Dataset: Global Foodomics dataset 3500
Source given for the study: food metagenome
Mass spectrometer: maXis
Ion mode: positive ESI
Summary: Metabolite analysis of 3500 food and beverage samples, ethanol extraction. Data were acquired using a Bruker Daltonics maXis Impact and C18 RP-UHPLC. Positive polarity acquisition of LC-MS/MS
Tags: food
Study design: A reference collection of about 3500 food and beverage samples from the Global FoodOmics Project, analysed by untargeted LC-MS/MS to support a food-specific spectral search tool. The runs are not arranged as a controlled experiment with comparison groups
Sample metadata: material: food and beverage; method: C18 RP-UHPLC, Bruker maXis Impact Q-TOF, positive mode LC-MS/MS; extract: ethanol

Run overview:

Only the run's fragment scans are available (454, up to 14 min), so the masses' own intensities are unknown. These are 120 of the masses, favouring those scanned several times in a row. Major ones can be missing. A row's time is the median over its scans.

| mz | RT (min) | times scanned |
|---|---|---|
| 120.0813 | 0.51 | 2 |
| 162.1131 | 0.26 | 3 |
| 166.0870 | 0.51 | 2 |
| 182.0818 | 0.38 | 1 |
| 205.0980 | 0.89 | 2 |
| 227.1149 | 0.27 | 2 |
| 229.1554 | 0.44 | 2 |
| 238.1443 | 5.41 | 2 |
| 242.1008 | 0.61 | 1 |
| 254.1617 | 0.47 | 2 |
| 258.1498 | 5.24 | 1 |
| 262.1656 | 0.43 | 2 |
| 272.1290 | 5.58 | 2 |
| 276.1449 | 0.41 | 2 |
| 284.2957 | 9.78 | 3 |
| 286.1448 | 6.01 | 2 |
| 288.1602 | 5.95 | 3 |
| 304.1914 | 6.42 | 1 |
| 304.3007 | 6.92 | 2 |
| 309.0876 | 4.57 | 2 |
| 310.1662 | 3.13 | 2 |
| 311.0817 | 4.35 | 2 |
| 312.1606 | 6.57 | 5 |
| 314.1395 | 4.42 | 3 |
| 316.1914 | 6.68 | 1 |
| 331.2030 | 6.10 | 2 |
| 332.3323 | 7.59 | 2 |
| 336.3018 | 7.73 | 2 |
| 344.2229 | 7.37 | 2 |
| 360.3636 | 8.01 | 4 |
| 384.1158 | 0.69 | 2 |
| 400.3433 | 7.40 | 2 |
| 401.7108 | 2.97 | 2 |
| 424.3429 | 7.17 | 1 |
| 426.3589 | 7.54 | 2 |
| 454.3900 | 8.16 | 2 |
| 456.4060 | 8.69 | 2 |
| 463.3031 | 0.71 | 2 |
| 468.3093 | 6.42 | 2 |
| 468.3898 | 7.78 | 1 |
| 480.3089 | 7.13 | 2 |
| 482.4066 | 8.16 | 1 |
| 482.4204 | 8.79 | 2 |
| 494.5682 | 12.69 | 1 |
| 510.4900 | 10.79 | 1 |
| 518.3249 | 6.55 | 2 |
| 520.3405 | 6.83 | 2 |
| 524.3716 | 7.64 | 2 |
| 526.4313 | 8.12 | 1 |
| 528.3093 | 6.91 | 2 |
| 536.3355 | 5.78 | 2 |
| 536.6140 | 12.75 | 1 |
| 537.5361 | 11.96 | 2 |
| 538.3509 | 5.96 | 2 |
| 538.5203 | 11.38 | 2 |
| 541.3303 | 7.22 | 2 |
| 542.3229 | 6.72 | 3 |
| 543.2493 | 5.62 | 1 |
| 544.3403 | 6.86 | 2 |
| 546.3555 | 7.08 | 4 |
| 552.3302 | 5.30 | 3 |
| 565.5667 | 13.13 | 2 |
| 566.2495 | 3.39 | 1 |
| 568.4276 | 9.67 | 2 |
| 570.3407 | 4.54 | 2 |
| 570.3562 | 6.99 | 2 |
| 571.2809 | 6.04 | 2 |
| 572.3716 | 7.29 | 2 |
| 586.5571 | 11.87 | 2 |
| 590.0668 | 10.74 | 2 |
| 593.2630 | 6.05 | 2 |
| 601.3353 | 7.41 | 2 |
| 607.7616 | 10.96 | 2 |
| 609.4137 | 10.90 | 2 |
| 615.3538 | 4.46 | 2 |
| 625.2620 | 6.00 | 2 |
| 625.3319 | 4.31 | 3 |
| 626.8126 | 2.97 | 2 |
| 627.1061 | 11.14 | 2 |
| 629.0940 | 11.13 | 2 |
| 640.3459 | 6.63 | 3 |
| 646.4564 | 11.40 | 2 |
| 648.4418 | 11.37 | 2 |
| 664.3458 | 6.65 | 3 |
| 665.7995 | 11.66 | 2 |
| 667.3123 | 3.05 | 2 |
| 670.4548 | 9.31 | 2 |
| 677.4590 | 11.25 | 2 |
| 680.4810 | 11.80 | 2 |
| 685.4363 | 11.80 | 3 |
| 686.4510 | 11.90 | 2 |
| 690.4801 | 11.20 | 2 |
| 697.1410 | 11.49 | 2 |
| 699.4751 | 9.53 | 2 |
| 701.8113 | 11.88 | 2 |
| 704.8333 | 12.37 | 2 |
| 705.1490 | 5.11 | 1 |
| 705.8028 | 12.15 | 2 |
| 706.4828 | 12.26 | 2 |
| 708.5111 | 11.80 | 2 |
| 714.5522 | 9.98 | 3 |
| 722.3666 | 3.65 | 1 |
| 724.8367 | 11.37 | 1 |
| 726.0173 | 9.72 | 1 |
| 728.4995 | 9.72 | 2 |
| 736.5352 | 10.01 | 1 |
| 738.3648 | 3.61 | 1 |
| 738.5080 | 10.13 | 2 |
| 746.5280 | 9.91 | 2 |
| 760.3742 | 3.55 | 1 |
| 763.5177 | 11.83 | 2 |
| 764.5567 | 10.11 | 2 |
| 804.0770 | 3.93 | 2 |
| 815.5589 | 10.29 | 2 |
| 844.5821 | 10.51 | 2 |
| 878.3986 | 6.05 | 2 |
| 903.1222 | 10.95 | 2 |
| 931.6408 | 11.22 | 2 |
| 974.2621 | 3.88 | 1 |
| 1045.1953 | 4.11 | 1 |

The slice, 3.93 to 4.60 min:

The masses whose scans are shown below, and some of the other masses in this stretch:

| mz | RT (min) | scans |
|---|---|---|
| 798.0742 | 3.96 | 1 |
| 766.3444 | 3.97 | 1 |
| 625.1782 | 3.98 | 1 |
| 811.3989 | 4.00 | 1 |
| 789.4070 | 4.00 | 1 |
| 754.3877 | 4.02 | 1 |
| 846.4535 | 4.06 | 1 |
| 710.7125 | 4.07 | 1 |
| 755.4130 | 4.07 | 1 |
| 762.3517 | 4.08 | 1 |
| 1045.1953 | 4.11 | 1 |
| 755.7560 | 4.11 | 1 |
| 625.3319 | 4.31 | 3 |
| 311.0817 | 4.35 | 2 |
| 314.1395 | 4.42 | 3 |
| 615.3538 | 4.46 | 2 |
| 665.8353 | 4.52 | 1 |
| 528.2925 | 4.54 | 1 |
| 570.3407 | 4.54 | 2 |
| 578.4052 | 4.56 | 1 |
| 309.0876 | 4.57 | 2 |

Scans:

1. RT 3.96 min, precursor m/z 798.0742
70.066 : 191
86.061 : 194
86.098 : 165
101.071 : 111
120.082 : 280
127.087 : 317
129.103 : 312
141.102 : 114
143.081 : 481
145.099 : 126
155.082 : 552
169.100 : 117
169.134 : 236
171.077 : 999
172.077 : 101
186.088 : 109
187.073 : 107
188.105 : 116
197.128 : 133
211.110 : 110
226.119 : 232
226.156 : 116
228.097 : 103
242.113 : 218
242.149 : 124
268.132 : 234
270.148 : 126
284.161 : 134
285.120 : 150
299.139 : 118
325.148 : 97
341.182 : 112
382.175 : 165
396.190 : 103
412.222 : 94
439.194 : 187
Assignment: Low-mass fragments fit 171.077 C7H11N2O3+, 155.082 C7H11N2O2+, 143.081 C6H11N2O2+, 120.082 C8H10N+, 101.071 C4H9N2O+, 70.066 C4H8N+. Commonly read as 120.082 (phenylalanine immonium), 70.066 (proline immonium), though other structures fit. No formula scored well. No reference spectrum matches.

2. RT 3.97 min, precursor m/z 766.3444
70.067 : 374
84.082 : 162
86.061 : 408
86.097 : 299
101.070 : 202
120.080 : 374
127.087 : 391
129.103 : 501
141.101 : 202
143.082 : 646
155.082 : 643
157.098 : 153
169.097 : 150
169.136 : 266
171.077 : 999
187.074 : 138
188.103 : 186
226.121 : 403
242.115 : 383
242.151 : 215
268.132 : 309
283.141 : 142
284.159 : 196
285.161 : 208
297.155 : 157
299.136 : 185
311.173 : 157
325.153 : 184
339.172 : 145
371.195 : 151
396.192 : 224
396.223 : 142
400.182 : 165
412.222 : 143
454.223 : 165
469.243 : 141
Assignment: Low-mass fragments fit 171.077 C7H11N2O3+, 143.082 C6H11N2O2+, 129.103 C6H13N2O+, 86.097 C5H12N+, 86.061 C4H8NO+. Commonly read as 86.097 (leucine or isoleucine immonium), though other structures fit. No formula scored well. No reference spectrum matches.

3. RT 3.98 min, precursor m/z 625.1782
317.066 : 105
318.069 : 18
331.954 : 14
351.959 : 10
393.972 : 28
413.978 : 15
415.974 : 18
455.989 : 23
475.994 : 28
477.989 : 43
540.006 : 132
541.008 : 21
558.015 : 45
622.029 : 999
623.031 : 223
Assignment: Ion formula C28H33O16+; adduct and structure open. Much of the strong signal is not assigned to this ion.

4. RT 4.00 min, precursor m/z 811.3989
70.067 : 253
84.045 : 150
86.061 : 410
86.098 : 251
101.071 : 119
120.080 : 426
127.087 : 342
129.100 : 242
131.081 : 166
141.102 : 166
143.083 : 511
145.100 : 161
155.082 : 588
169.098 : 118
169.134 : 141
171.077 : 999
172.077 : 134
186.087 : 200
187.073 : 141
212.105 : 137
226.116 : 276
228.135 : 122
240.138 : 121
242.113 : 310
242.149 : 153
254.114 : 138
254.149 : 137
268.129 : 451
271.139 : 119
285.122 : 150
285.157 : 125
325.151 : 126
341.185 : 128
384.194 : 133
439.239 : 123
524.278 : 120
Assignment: Low-mass fragments fit 131.081 C5H11N2O2+, 127.087 C6H11N2O+, 101.071 C4H9N2O+, 86.061 C4H8NO+, 84.045 C4H6NO+. Commonly read as 84.045 (glutamate or glutamine fragment), though other structures fit. No formula scored well. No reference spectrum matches.

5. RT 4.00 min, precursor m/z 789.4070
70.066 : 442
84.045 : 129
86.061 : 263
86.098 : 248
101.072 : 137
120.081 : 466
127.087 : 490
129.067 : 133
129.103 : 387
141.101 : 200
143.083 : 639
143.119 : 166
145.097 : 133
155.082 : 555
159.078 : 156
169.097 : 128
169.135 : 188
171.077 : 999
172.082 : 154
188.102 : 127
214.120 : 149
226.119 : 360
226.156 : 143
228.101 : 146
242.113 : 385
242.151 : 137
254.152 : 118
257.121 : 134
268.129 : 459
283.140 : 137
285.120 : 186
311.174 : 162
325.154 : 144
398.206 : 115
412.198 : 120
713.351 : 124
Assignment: Low-mass fragments fit 171.077 C7H11N2O3+, 169.135 C9H17N2O+, 143.119 C7H15N2O+, 127.087 C6H11N2O+, 120.081 C8H10N+, 101.072 C4H9N2O+, 86.061 C4H8NO+, 84.045 C4H6NO+, 70.066 C4H8N+. Commonly read as 120.081 (phenylalanine immonium), 70.066 (proline immonium), though other structures fit. No formula scored well. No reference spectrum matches.

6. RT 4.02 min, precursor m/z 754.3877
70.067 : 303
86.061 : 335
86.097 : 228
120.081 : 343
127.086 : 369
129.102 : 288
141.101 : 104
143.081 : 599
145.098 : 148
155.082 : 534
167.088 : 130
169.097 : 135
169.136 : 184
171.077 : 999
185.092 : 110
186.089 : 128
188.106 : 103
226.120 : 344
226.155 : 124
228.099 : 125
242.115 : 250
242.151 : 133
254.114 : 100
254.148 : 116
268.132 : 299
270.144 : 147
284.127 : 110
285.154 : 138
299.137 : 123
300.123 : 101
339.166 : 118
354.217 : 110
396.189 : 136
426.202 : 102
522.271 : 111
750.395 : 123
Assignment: Low-mass fragments fit 171.077 C7H11N2O3+, 145.098 C6H13N2O2+, 120.081 C8H10N+, 86.097 C5H12N+, 86.061 C4H8NO+. Commonly read as 120.081 (phenylalanine immonium), 86.097 (leucine or isoleucine immonium), though other structures fit. No formula scored well. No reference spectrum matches.

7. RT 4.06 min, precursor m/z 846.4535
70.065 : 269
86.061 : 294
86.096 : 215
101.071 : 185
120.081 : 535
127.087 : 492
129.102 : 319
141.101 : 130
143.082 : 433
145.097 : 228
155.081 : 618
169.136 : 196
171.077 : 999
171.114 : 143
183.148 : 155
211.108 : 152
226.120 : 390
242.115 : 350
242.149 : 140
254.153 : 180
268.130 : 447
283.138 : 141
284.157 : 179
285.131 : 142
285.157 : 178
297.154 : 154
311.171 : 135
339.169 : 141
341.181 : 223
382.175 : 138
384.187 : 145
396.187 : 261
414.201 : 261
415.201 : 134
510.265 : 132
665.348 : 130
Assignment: Low-mass fragments fit 171.077 C7H11N2O3+, 145.097 C6H13N2O2+, 143.082 C6H11N2O2+, 120.081 C8H10N+, 101.071 C4H9N2O+, 86.096 C5H12N+, 86.061 C4H8NO+, 70.065 C4H8N+. Commonly read as 120.081 (phenylalanine immonium), 86.096 (leucine or isoleucine immonium), 70.065 (proline immonium), though other structures fit. No formula scored well. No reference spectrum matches.

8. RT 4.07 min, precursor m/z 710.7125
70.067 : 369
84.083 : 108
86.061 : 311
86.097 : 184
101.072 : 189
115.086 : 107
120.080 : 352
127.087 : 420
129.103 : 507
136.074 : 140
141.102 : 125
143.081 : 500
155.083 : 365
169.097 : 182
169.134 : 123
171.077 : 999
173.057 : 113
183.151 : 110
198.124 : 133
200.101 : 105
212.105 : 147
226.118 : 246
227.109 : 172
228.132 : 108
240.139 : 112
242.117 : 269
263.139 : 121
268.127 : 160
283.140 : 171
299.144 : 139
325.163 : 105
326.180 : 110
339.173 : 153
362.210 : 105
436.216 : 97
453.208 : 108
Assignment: Low-mass fragments fit 171.077 C7H11N2O3+, 129.103 C6H13N2O+, 127.087 C6H11N2O+, 115.086 C5H11N2O+, 101.072 C4H9N2O+, 86.097 C5H12N+, 86.061 C4H8NO+. Commonly read as 86.097 (leucine or isoleucine immonium), though other structures fit. No formula scored well. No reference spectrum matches.

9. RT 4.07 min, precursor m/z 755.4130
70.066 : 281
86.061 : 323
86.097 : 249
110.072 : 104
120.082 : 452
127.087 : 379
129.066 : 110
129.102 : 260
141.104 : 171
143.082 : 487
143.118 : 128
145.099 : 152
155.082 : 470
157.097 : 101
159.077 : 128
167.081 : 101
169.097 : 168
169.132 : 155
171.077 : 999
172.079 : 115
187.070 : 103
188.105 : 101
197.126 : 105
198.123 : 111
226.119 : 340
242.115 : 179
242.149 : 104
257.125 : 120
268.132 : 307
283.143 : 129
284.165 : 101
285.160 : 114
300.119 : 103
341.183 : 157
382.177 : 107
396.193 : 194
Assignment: Low-mass fragments fit 171.077 C7H11N2O3+, 143.082 C6H11N2O2+, 141.104 C7H13N2O+, 129.066 C5H9N2O2+, 120.082 C8H10N+, 110.072 C5H8N3+, 86.097 C5H12N+, 86.061 C4H8NO+, 70.066 C4H8N+. Commonly read as 120.082 (phenylalanine immonium), 86.097 (leucine or isoleucine immonium), 70.066 (proline immonium), though other structures fit. No formula scored well. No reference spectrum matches.

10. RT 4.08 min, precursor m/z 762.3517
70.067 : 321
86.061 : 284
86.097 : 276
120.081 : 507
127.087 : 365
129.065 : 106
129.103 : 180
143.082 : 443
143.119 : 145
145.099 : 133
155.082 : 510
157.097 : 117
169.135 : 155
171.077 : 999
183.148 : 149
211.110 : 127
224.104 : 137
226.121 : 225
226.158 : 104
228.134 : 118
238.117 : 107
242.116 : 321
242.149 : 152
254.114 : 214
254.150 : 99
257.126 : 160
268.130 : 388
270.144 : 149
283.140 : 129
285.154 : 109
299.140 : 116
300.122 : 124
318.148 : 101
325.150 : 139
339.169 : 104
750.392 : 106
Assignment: Low-mass fragments fit 171.077 C7H11N2O3+, 155.082 C7H11N2O2+, 143.119 C7H15N2O+, 143.082 C6H11N2O2+, 129.103 C6H13N2O+, 127.087 C6H11N2O+, 120.081 C8H10N+, 86.097 C5H12N+, 86.061 C4H8NO+. Commonly read as 120.081 (phenylalanine immonium), 86.097 (leucine or isoleucine immonium), though other structures fit. No formula scored well. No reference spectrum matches.

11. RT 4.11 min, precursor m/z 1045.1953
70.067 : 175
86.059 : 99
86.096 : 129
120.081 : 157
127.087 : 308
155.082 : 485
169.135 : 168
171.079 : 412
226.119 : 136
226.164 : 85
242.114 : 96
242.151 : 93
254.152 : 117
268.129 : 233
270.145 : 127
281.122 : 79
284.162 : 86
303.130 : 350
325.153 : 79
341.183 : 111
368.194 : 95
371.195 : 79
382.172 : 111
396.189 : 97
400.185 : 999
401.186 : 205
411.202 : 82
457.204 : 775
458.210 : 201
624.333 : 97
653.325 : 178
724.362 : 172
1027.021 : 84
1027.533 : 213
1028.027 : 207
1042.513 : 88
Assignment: Low-mass fragments fit 169.135 C9H17N2O+, 155.082 C7H11N2O2+, 127.087 C6H11N2O+, 120.081 C8H10N+, 86.096 C5H12N+. Commonly read as 120.081 (phenylalanine immonium), though other structures fit. No formula scored well. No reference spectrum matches.

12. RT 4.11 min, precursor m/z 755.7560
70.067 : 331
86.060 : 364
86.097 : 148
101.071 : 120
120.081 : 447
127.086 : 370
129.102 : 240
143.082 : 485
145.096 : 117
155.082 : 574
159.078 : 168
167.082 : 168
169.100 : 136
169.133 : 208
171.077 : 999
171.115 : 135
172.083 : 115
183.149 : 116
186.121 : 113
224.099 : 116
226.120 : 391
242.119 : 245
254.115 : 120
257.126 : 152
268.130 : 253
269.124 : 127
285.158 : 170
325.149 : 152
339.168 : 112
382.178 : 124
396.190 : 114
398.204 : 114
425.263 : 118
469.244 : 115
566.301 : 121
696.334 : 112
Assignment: Low-mass fragments fit 171.077 C7H11N2O3+, 167.082 C8H11N2O2+, 143.082 C6H11N2O2+, 120.081 C8H10N+, 101.071 C4H9N2O+, 86.097 C5H12N+, 86.060 C4H8NO+. Commonly read as 120.081 (phenylalanine immonium), though other structures fit. No formula scored well. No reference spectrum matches.

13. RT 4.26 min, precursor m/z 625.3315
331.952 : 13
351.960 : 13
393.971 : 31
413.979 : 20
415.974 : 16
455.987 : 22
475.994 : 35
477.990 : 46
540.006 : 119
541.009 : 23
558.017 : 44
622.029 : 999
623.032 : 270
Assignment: Tentative composition C30H46N6NaO7+. This ion alone may not settle the call. Much of the strong signal is not assigned to this ion.

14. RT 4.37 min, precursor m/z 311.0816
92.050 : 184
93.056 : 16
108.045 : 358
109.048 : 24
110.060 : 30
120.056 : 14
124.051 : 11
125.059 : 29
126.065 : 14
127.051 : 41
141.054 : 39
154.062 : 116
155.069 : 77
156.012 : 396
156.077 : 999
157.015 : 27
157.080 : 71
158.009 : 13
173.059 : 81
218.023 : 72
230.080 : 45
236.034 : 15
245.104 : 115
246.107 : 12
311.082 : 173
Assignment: [M+H]+ of C12H14N4O4S, probably Sulfadimethoxine, COc1cc(NS(=O)(=O)c2ccc(N)cc2)nc(OC)n1. Class: Benzene and substituted derivatives.
Peak formulas, by exact mass: m/z 311.082 C12H15N4O4S+ (precursor); m/z 245.104 C12H13N4O2+ (H2O2S lost); m/z 218.023 C6H8N3O4S+ (C6H7N lost); m/z 156.077 C6H10N3O2+; m/z 156.012 C6H6NO2S+; m/z 154.062 C6H8N3O2+; m/z 127.051 C5H7N2O2+; m/z 108.045 C6H6NO+; m/z 92.050 C6H6N+
Chance of each structure for C12H14N4O4S [M+H]+: 0.79 Sulfadimethoxine, COc1cc(NS(=O)(=O)c2ccc(N)cc2)nc(OC)n1; 0.09 sulphamoprine, COc1cc(OC)nc(NS(=O)(=O)c2ccc(N)cc2)n1; 0.05 Sulfadoxine, COc1ncnc(NS(=O)(=O)c2ccc(N)cc2)c1OC; 0.07 not listed

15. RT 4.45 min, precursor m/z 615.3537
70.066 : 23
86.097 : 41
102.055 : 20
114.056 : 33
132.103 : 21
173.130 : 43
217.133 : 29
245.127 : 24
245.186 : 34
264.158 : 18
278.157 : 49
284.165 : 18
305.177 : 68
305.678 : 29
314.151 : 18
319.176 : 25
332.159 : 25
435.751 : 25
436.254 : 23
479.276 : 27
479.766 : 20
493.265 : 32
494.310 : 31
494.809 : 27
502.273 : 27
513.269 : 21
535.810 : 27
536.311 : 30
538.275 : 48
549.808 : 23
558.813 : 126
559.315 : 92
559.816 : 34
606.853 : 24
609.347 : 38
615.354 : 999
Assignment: Low-mass fragments fit 132.103 C6H14NO2+, 114.056 C5H8NO2+, 102.055 C4H8NO2+, 86.097 C5H12N+, 70.066 C4H8N+. Commonly read as 86.097 (leucine or isoleucine immonium), 70.066 (proline immonium), though other structures fit. No formula scored well. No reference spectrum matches.

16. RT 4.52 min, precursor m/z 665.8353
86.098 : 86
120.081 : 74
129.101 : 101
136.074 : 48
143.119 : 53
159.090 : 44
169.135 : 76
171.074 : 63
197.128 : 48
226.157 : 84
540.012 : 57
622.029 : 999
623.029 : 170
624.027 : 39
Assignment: Low-mass fragments fit 169.135 C9H17N2O+, 143.119 C7H15N2O+, 120.081 C8H10N+. No formula scored well. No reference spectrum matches.

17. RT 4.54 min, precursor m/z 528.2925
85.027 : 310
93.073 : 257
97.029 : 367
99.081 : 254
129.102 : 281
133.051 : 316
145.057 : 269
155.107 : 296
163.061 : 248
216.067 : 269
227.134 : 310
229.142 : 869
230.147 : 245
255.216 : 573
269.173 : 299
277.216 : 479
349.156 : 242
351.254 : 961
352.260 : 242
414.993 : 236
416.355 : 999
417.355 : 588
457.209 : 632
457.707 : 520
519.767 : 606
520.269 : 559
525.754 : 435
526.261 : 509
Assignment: Low-mass fragments fit 99.081 C6H11O+, 97.029 C5H5O2+. No formula scored well. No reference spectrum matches.

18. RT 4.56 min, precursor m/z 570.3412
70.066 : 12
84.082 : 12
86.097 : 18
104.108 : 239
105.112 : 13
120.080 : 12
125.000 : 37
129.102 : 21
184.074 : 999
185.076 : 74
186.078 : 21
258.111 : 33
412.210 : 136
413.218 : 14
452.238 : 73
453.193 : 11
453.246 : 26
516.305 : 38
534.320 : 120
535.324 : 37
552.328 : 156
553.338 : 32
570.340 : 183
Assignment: Tentatively the lipid LPC 18:1;O3 (C26H52NO10P, [M+H]+).
Peak formulas, by exact mass: m/z 570.340 C26H53NO10P+ (precursor); m/z 534.320 C26H49NO8P+ (2 H2O lost); m/z 412.210 C17H35NO8P+; m/z 184.074 C5H15NO4P+; m/z 104.108 C5H14NO+

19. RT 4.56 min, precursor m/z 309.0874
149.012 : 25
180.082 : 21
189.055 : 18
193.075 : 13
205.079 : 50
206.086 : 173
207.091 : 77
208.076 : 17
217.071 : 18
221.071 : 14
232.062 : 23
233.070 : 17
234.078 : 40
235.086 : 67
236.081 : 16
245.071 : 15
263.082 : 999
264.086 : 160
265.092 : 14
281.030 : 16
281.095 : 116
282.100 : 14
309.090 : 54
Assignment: [M+H]+ of C17H12N2O4, probably Flazin, O=C(O)c1cc2c([nH]c3ccccc32)c(-c2ccc(CO)o2)n1. Class: Harmala alkaloids.
Peak formulas, by exact mass: m/z 309.090 C17H13N2O4+ (precursor); m/z 263.082 C16H11N2O2+ (CH2O2 lost); m/z 206.086 C14H10N2+•
Chance of each structure for C17H12N2O4 [M+H]+: 0.81 Flazin, O=C(O)c1cc2c([nH]c3ccccc32)c(-c2ccc(CO)o2)n1; 0.19 not listed

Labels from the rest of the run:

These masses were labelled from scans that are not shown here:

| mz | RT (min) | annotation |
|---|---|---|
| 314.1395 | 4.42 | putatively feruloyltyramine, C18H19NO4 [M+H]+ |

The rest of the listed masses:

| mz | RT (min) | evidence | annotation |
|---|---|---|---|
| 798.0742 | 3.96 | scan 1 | not assigned |
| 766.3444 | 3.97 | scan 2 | not assigned |
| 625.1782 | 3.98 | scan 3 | probably C28H33O16+ (the spectrum may be mixed) |
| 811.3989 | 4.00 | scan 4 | not assigned |
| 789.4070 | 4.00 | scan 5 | not assigned |
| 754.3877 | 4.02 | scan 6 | not assigned |
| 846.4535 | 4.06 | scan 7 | not assigned |
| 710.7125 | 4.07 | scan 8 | not assigned |
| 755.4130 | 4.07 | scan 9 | not assigned |
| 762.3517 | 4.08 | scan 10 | not assigned |
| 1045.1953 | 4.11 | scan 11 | not assigned |
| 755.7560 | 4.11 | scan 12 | not assigned |
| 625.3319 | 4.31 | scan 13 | tentatively C30H46N6NaO7+ (the spectrum may be mixed) |
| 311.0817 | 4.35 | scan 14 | likely Sulfadimethoxine, C12H14N4O4S [M+H]+, often an added standard |
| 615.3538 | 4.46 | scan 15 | not assigned |
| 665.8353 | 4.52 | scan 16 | not assigned |
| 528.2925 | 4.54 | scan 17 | not assigned |
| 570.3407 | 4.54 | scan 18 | tentatively LPC 18:1;O3, C26H52NO10P [M+H]+ |
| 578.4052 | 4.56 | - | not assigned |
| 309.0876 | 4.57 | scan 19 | likely Flazin, C17H12N2O4 [M+H]+ |